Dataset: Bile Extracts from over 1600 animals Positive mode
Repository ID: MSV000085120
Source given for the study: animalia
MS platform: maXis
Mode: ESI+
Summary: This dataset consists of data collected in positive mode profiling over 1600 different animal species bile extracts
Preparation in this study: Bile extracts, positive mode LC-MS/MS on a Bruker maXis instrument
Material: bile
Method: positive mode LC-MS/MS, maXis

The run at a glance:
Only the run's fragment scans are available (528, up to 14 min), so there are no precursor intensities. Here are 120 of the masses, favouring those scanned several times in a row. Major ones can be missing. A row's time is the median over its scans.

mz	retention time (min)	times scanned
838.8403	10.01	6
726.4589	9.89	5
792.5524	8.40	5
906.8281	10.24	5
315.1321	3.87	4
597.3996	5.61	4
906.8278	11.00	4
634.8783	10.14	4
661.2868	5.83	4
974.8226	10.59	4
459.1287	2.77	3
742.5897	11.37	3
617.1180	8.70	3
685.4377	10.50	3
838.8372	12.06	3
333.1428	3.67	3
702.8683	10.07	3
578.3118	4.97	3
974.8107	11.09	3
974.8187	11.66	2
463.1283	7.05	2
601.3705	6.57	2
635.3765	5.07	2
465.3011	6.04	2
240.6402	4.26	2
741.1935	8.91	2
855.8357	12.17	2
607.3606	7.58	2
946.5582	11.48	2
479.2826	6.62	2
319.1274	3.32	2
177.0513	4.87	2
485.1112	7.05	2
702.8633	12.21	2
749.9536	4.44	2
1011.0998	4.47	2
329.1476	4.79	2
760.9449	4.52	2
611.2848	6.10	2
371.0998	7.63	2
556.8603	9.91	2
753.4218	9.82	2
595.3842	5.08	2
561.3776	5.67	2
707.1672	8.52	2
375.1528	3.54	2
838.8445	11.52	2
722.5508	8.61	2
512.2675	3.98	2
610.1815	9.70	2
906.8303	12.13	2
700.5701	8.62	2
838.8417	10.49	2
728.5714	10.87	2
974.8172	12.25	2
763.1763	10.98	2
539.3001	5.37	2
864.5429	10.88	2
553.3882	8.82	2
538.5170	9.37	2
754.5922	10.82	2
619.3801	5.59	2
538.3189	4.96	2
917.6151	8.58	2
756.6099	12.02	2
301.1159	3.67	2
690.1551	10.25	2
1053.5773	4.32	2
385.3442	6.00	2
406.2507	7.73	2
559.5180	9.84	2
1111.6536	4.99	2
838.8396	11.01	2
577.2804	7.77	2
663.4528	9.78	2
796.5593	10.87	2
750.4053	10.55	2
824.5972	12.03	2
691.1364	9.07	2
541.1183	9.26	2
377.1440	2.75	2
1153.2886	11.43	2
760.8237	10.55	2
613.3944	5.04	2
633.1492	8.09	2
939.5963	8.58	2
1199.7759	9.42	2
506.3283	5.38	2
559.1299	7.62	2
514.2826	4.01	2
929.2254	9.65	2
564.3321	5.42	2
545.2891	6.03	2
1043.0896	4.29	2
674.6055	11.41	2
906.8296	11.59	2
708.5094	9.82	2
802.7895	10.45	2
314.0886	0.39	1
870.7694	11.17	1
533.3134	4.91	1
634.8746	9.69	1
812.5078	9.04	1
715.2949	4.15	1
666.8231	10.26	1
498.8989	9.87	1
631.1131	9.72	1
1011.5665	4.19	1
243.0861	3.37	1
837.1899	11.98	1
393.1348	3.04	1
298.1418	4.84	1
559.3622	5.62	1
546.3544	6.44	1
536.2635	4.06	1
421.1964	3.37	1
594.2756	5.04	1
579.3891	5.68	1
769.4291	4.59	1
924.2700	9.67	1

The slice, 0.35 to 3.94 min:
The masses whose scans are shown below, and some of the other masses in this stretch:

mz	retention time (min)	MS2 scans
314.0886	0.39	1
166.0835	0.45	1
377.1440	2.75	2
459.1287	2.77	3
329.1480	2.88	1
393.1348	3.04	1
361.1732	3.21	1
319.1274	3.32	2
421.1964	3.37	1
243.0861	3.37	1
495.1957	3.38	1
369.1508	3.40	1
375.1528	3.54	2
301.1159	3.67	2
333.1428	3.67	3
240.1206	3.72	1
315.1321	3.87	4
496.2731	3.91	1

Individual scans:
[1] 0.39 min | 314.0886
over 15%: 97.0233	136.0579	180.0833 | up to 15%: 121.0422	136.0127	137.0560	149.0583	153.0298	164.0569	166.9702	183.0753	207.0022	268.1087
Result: Likely formula C11H15N5O4S ([M+H]+, ion C11H16N5O4S+). Class: 5'-deoxyribonucleosides.
Peak formulas, by exact mass:
  121.0422 C3H9N2OS+
  137.0560 C3H9N2O4+
  153.0298 C6H5N2O3+
  164.0569 C6H6N5O+
  183.0753 C8H11N2O3+

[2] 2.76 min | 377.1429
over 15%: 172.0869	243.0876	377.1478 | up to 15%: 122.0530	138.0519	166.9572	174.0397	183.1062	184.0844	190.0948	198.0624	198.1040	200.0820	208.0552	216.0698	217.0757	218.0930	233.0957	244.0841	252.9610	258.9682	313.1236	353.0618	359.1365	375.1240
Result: Riboflavin, Cc1cc2nc3c(=O)[nH]c(=O)nc-3n(CC(O)C(O)C(O)CO)c2cc1C; C17H20N4O6, [M+H]+. No standard was run. Class: Pteridines and derivatives.
Peak formulas, by exact mass:
  172.0869 C10H10N3+
  200.0820 C11H10N3O+
  377.1478 precursor
Ranked candidates for C17H20N4O6 [M+H]+:
  Riboflavin, Cc1cc2nc3c(=O)[nH]c(=O)nc-3n(CC(O)C(O)C(O)CO)c2cc1C, p=0.91
  other, p=0.09

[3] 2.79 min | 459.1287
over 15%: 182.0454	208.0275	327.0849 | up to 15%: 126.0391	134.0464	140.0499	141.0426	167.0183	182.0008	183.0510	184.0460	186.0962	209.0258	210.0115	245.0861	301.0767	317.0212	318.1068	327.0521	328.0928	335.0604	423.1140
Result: [M+H]+ of C16H22N6O8S, probably CSc1nc(NC(=O)NC(C(=O)O)C(C)O)c2ncn(C3OC(CO)C(O)C3O)c2n1.
Peak formulas, by exact mass:
  182.0008 C6H4N3O2S+
Ranked candidates for C16H22N6O8S [M+H]+:
  CSc1nc(NC(=O)NC(C(=O)O)C(C)O)c2ncn(C3OC(CO)C(O)C3O)c2n1, p=0.73
  other, p=0.27

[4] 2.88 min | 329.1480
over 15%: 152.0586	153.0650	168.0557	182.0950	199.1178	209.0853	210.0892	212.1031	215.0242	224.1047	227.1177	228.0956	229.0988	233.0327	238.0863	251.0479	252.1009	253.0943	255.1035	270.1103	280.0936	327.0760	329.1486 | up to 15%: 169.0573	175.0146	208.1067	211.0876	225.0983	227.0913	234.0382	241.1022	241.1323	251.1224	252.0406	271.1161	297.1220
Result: Best ion formula, uncertain: C18H21N2O4+. A better scan would help confirm this.
Peak formulas, by exact mass:
  153.0650 C7H9N2O2+
  182.0950 C13H12N+
  210.0892 C14H12NO+
  211.0876 C13H11N2O+
  227.1177 C14H15N2O+
  229.0988 C13H13N2O2+
  238.0863 C15H12NO2+ (C3H9NO2 lost)
  241.1323 C15H17N2O+ (C3H4O3 lost)
  252.1009 C16H14NO2+ (C2H7NO2 lost)
  253.0943 C15H13N2O2+ (C3H8O2 lost)
  255.1035 C16H15O3+ (C2H6N2O lost)
  270.1103 C16H16NO3+ (C2H5NO lost)
  280.0936 C17H14NO3+
  297.1220 C17H17N2O3+ (CH4O lost)
  329.1486 precursor

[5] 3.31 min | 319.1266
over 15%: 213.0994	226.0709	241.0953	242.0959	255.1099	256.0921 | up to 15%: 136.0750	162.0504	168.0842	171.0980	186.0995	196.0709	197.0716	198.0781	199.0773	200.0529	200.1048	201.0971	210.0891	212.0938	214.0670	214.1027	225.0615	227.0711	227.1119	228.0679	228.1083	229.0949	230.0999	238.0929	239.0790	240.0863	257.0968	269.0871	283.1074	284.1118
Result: Likely formula C16H18N2O5 ([M+H]+, ion C16H19N2O5+).
Peak formulas, by exact mass:
  226.0709 C10H12NO5+ (C6H7N lost)
  227.0711 C14H11O3+ (C2H8N2O2 lost)
  229.0949 C13H13N2O2+ (C3H6O3 lost)
  240.0863 C11H14NO5+ (C5H5N lost)
  241.0953 C14H13N2O2+ (C2H6O3 lost)
  283.1074 C16H15N2O3+ (2 H2O lost)
Ranked candidates for C16H18N2O5 [M+H]+:
  C=CC1=C(C)C(O)(C=C2NC(=O)C(CCC(=O)O)=C2C)NC1=O, p=0.09
  C=CC1=C(C)C(=O)NC1(O)C=C1NC(=O)C(CCC(=O)O)=C1C, p=0.08
  C=CC1=C(C)C(=O)NC1=CC1(O)NC(=O)C(CCC(=O)O)=C1C, p=0.05
  other, p=0.78

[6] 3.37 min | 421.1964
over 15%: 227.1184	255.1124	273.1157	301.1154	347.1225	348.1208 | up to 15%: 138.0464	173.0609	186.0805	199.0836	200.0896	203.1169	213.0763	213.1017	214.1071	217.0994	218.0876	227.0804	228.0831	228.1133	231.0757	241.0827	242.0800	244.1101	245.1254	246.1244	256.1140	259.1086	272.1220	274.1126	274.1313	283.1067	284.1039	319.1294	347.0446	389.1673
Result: Best ion formula, uncertain: C21H34KO6+. Another ion of the same compound would help confirm this.
Peak formulas, by exact mass:
  173.0609 C11H9O2+
  213.0763 C10H13O5+
  213.1017 C13H18K+
  227.1184 C14H20K+
  231.0757 C12H16KO2+
  241.0827 C10H18KO4+
  255.1124 C15H20KO+
  259.1086 C14H20KO2+
  319.1294 C16H24KO4+
  347.1225 C17H24KO5+ (C4H10O lost)

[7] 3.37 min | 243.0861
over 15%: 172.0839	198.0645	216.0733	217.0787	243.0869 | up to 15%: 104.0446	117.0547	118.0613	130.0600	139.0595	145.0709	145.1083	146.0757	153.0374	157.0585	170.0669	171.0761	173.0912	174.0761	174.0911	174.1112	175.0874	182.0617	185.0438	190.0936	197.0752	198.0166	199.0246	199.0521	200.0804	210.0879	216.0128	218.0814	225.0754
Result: [M+H]+ of C12H10N4O2, probably lumichrome, Cc1cc2nc3[nH]c(=O)[nH]c(=O)c3nc2cc1C. Much of the strong signal is not assigned to this ion.

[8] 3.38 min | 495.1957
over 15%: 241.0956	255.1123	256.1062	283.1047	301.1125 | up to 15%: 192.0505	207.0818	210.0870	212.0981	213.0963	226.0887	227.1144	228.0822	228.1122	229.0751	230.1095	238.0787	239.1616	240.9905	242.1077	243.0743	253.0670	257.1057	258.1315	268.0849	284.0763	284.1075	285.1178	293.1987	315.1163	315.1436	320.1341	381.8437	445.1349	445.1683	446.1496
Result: Tentative formulas, best first: C23H31N2O10+, score 0.08. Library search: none.

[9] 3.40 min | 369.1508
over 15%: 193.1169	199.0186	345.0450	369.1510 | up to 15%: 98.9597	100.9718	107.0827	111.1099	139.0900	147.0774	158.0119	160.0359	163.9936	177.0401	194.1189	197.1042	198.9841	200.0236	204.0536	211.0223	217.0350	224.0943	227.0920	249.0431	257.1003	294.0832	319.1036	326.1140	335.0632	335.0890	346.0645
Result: Best ion formula, uncertain: C16H26NaO8+. Much of the strong signal is not assigned to this ion.

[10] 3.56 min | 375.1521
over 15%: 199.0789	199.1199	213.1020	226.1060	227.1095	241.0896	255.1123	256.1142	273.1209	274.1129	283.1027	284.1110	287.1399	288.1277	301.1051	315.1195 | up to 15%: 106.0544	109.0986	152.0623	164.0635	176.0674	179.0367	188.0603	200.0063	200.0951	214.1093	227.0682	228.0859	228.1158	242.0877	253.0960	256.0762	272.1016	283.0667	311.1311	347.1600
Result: Likely formula C19H22N2O6 ([M+H]+, ion C19H23N2O6+). A better scan would help confirm this.
Peak formulas, by exact mass:
  213.1020 C13H13N2O+
  226.1060 C11H16NO4+
  227.0682 C14H11O3+
  228.0859 C10H14NO5+
  253.0960 C15H13N2O2+
  255.1123 C15H15N2O2+
  256.0762 C18H10NO+
  284.1110 C13H18NO6+ (C6H5N lost)
  287.1399 C16H19N2O3+ (C3H4O3 lost)
  301.1051 C17H17O5+ (C2H6N2O lost)
  315.1195 C18H19O5+ (CH4N2O lost)
  347.1600 C18H23N2O5+ (CO lost)

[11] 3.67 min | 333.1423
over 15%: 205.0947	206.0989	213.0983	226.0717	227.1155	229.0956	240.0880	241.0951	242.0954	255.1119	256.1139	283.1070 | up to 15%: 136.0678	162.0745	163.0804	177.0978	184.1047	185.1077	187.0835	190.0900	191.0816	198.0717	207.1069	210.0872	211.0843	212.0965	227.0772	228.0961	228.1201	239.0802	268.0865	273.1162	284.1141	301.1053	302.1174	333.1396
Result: Likely formula C17H20N2O5 ([M+H]+, ion C17H21N2O5+).
Peak formulas, by exact mass:
  162.0745 C6H12NO4+
  191.0816 C10H11N2O2+
  226.0717 C10H12NO5+
  229.0956 C13H13N2O2+
  240.0880 C11H14NO5+ (C6H7N lost)
  241.0951 C14H13N2O2+ (C3H8O3 lost)
  255.1119 C15H15N2O2+ (C2H6O3 lost)
  283.1070 C16H15N2O3+

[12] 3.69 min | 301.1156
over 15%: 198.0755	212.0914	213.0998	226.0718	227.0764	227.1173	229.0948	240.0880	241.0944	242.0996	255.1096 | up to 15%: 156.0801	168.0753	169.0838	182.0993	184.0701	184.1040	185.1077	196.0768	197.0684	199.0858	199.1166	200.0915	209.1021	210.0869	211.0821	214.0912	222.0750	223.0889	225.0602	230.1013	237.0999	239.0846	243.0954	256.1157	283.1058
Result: Likely formula C16H16N2O4 ([M+H]+, ion C16H17N2O4+).
Peak formulas, by exact mass:
  185.1077 C12H13N2+
  198.0755 C9H12NO4+
  199.0858 C12H11N2O+
  212.0914 C10H14NO4+ (C6H3N lost)
  227.1173 C14H15N2O+ (C2H2O3 lost)
  229.0948 C13H13N2O2+ (C3H4O2 lost)
  237.0999 C15H13N2O+ (CH2O2 + H2O lost)
  283.1058 C16H15N2O3+ (H2O lost)

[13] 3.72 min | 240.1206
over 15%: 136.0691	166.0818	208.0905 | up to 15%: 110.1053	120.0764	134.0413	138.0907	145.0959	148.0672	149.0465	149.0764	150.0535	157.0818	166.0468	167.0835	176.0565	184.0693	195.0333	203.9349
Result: Composition C12H18NO4+; not identified further. A better scan would help confirm this. Much of the strong signal is not assigned to this ion.

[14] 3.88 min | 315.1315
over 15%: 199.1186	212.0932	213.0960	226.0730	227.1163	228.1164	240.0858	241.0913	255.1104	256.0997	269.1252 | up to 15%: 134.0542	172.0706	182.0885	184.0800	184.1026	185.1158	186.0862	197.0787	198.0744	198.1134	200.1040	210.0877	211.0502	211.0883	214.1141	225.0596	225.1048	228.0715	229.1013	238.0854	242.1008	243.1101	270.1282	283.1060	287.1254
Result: Likely formula C17H18N2O4 ([M+H]+, ion C17H19N2O4+).
Peak formulas, by exact mass:
  197.0787 C10H13O4+
  198.0744 C9H12NO4+
  211.0502 C12H7N2O2+
  211.0883 C13H11N2O+
  212.0932 C10H14NO4+
  227.1163 C14H15N2O+ (C3H4O3 lost)
  238.0854 C15H12NO2+ (C2H7NO2 lost)
  243.1101 C14H15N2O2+ (C3H4O2 lost)
  255.1104 C15H15N2O2+ (C2H4O2 lost)
  283.1060 C16H15N2O3+ (CH4O lost)

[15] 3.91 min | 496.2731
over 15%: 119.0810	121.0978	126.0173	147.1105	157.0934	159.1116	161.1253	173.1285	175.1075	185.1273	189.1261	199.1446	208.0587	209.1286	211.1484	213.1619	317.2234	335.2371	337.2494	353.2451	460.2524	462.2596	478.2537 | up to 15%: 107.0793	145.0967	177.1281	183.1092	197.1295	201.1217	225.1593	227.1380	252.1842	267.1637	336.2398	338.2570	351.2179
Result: Composition C26H42NO6S+; not identified further. Class: Steroids and steroid derivatives.
Peak formulas, by exact mass:
  126.0173 C5H4NO3+
  177.1281 C12H17O+
  189.1261 C13H17O+
  208.0587 C10H10NO4+
  211.1484 C16H19+
  213.1619 C16H21+
  267.1637 C12H27O4S+
  317.2234 C24H29+
  337.2494 C24H33O+
  353.2451 C24H33O2+
  460.2524 C26H38NO4S+ (2 H2O lost)

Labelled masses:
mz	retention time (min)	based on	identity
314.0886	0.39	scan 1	probably C11H15N5O4S [M+H]+
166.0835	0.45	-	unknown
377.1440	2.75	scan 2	Riboflavin, C17H20N4O6 [M+H]+
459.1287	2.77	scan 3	likely CSc1nc(NC(=O)NC(C(=O)O)C(C)O)c2ncn(C3OC(CO)C(O)C3O)c2n1, C16H22N6O8S [M+H]+
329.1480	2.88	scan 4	tentatively C18H21N2O4+
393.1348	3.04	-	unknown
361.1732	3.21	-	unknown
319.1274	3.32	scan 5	probably C16H18N2O5 [M+H]+
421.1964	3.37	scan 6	tentatively C21H34KO6+
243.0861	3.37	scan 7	likely lumichrome, C12H10N4O2 [M+H]+ (the spectrum may be mixed)
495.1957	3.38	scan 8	unknown
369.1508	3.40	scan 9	tentatively C16H26NaO8+ (the spectrum may be mixed)
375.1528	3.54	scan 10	probably C19H22N2O6 [M+H]+
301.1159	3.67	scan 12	probably C16H16N2O4 [M+H]+
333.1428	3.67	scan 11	probably C17H20N2O5 [M+H]+
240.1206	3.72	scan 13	probably C12H18NO4+ (the spectrum may be mixed)
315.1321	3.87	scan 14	probably C17H18N2O4 [M+H]+
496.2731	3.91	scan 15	C26H42NO6S+